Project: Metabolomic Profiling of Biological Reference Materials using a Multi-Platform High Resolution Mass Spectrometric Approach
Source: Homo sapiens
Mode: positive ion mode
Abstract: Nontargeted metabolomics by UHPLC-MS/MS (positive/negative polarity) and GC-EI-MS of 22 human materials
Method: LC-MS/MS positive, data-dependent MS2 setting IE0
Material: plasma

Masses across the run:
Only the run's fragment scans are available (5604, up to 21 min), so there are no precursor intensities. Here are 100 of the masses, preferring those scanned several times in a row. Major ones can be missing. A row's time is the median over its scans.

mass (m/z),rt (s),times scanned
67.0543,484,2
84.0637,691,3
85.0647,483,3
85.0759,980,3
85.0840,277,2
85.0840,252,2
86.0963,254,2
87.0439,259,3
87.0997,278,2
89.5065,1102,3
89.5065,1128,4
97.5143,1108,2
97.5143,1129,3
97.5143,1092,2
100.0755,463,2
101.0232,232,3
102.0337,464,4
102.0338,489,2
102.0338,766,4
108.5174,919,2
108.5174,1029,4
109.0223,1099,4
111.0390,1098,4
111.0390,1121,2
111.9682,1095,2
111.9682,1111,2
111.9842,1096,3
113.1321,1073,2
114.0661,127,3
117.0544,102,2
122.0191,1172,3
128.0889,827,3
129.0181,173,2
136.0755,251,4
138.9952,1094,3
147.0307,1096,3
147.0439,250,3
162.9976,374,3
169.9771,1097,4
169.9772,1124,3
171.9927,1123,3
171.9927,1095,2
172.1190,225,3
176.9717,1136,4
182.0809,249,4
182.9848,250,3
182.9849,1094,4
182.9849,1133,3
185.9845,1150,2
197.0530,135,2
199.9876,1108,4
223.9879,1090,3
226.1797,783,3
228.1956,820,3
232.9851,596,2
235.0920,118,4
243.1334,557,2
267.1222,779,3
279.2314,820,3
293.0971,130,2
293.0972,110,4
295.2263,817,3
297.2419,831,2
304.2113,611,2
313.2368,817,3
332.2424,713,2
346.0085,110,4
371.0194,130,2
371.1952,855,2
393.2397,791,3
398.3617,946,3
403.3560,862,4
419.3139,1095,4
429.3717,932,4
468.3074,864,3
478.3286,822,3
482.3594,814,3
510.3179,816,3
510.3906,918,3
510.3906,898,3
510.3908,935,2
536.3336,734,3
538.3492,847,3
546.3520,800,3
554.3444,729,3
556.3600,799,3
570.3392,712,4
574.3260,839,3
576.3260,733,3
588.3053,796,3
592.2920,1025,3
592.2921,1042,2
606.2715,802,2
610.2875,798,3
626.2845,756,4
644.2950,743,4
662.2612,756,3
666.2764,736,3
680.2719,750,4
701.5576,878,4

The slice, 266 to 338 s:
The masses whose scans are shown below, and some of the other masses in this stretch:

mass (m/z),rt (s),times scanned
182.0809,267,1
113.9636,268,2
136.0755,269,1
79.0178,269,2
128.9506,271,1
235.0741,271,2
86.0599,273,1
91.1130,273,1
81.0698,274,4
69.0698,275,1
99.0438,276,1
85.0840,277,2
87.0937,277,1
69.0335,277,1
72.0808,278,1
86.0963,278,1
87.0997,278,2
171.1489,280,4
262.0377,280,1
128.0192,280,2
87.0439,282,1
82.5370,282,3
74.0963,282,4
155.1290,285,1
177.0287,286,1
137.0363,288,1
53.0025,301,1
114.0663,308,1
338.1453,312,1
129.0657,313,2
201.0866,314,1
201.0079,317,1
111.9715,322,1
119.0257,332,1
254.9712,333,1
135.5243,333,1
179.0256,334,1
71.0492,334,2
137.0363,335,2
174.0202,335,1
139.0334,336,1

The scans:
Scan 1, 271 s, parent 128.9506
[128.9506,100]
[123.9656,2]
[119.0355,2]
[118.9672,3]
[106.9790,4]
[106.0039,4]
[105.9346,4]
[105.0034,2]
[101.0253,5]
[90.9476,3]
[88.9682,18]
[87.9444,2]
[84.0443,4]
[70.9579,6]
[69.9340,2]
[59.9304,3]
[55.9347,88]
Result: Reads as inorganic or metal-containing ion.

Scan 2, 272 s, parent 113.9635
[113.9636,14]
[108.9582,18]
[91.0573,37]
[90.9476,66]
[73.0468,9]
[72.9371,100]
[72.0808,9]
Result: Likely iron adduct ion: FeC2H4NO+.

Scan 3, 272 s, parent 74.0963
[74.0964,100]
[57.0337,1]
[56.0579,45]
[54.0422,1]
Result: Ion formula C4H12N+; adduct and structure open.

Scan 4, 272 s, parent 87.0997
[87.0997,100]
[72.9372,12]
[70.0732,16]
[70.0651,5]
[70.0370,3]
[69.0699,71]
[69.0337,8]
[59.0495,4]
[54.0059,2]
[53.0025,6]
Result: Ion formula C5H12N+; adduct and structure open. What was isolated is the M+1 isotope of that ion.

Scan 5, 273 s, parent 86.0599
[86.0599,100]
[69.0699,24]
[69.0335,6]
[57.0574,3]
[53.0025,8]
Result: Best ion formula, uncertain: C4H8NO+. This ion alone may not settle the call.

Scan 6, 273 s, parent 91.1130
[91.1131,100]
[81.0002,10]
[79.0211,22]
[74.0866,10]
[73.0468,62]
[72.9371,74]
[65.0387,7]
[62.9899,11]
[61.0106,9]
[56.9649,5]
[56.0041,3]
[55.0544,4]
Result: Precursor loses NH3 to 74.0866. No confident formula. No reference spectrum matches.

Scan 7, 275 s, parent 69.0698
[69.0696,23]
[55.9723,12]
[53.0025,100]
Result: Best ion formula, uncertain: C5H9+. This scan alone may not settle the call.

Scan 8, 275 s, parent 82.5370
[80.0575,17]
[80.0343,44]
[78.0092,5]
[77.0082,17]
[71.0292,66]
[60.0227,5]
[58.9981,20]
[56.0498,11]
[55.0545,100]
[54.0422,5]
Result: No confident formula. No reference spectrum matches.

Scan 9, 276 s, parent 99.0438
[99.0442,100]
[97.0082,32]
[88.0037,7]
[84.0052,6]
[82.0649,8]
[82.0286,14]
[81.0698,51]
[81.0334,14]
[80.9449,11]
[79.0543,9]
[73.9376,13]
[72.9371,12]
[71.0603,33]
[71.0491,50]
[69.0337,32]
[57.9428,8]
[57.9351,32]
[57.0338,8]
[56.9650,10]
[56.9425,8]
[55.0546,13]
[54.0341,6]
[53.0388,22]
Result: Ion formula C5H7O2+; adduct and structure open.

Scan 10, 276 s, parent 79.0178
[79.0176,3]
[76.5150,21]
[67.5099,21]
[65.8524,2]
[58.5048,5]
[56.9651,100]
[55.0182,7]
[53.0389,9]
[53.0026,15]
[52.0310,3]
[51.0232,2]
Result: Ion formula C5H3O+; adduct and structure open. This ion alone may not settle the call. Some main peaks are unassigned, so the spectrum may be mixed.

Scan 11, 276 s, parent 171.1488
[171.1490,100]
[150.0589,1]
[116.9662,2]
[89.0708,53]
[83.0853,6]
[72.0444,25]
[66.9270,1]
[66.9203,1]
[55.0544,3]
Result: C9H19N2O+; most likely C9H18N2O as [M+H]+. No structure assigned.
Candidates for C9H18N2O [M+H]+, with the chance of each:
28% 3-Cyclohexyl-1,1-dimethylurea, CN(C)C(=O)NC1CCCCC1
72% something else
Peak assignments:
171.1490: precursor
89.0708: C3H9N2O+ (C6H10 lost)
83.0853: C6H11+ (C3H8N2O lost)
72.0444: C3H6NO+ (C6H13N lost)
55.0544: C4H7+ (C5H12N2O lost)

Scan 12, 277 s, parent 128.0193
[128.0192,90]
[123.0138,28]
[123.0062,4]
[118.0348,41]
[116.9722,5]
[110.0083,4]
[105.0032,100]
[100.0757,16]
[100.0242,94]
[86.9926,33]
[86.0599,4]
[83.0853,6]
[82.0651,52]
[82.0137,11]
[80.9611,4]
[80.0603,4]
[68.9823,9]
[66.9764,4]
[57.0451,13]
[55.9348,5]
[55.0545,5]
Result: Likely magnesium adduct ion: MgC3H6NO3+.

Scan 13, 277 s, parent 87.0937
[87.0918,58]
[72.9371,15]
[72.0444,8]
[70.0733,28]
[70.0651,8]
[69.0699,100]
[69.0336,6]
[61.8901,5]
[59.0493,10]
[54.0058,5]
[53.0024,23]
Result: No confident formula. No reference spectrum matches.

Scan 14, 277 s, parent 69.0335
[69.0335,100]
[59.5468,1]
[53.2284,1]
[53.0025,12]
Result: C4H5O+; most likely C4H4O as [M+H]+. No structure assigned. This scan alone may not settle the call.
Candidates, with the chance of each:
10% Methacrylic acid, C=C(C)C(=O)O as [M+H-H2O]+
3% cyclobutadienol, OC1=CC=C1 as [M+H]+
87% something else
Peak assignments:
69.0335: precursor
53.0025: C3HO+ (CH4 lost)

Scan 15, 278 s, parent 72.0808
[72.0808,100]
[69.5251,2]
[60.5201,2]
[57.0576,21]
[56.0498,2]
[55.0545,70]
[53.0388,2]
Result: Ion formula C4H10N+; adduct and structure open.
Peak assignments:
72.0808: precursor
55.0545: C4H7+ (NH3 lost)

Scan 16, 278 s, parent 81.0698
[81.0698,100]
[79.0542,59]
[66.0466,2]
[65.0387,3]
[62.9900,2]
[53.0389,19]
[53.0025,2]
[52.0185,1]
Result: Ion formula C6H9+; adduct and structure open.

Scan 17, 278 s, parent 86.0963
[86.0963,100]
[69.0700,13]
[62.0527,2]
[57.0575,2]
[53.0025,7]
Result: C5H12N+; most likely C5H11N as [M+H]+. No structure assigned.
Candidates for C5H11N [M+H]+, with the chance of each:
43% Piperidine, C1CCNCC1
14% pentan-2-imine, CCCC(C)=N
5% 2-methylbutan-1-imine, CCC(C)C=N
3% 2-Methylpyrrolidine, CC1CCCN1
35% something else
Peak assignments:
86.0963: precursor
69.0700: C5H9+ (NH3 lost)

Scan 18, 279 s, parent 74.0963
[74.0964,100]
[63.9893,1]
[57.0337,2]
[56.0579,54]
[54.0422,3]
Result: Ion formula C4H12N+; adduct and structure open.

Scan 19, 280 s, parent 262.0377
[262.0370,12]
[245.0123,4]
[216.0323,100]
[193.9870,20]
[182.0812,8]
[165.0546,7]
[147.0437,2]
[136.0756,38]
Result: [M+H]+ of C9H11NO6S, probably tyrosine O-sulfate, NC(Cc1ccc(OS(=O)(=O)O)cc1)C(=O)O. Class: Carboxylic acids and derivatives.
Candidates for C9H11NO6S [M+H]+, with the chance of each:
74% tyrosine O-sulfate, NC(Cc1ccc(OS(=O)(=O)O)cc1)C(=O)O
26% something else
Peak assignments:
262.0370: precursor
216.0323: C8H10NO4S+ (CH2O2 lost)
182.0812: C9H12NO3+ (SO3 lost)
165.0546: C9H9O3+ (H3NO3S lost)
136.0756: C8H10NO+ tyrosine immonium

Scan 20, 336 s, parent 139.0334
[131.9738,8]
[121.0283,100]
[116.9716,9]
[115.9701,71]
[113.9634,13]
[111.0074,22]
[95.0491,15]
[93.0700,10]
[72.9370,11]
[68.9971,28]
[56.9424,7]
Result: No confident formula. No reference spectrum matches.

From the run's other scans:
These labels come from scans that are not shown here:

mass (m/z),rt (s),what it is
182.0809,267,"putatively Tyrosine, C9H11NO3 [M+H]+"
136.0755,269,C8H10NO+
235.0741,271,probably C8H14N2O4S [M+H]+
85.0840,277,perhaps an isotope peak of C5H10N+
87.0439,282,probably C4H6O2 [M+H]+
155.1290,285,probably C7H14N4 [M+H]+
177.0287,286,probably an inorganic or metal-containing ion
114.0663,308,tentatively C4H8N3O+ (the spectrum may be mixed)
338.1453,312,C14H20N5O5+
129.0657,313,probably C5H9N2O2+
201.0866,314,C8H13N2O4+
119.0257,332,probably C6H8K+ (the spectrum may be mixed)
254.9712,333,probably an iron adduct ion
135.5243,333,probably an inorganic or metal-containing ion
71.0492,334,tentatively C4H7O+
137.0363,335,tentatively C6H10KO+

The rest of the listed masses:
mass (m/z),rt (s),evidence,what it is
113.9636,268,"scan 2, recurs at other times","probably an iron adduct ion (perhaps background, or a peak's tail)"
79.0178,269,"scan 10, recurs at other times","probably C5H3O+ (the spectrum may be mixed) (perhaps background, or a peak's tail)"
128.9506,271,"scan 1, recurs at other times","probably an inorganic or metal-containing ion (perhaps background, or a peak's tail)"
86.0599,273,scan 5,tentatively C4H8NO+
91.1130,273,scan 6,unknown
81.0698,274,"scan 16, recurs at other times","probably C6H9+ (perhaps background, or a peak's tail)"
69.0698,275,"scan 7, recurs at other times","tentatively C5H9+ (perhaps background, or a peak's tail)"
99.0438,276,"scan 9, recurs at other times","probably C5H7O2+ (perhaps background, or a peak's tail)"
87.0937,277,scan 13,unknown
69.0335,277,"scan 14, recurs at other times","probably C4H4O [M+H]+ (perhaps background, or a peak's tail)"
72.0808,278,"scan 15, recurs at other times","C4H10N+ (perhaps background, or a peak's tail)"
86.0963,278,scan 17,probably C5H11N [M+H]+
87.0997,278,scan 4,perhaps an isotope peak of C5H12N+
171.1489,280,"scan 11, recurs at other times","probably C9H18N2O [M+H]+ (perhaps background, or a peak's tail)"
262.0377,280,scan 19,"likely tyrosine O-sulfate, C9H11NO6S [M+H]+"
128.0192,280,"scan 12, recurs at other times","probably a magnesium adduct ion (perhaps background, or a peak's tail)"
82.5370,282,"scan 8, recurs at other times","unknown (perhaps background, or a peak's tail)"
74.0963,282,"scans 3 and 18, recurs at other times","probably C4H12N+ (perhaps background, or a peak's tail)"
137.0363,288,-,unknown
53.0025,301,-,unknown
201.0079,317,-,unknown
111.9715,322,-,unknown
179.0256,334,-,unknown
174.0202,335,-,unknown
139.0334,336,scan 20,unknown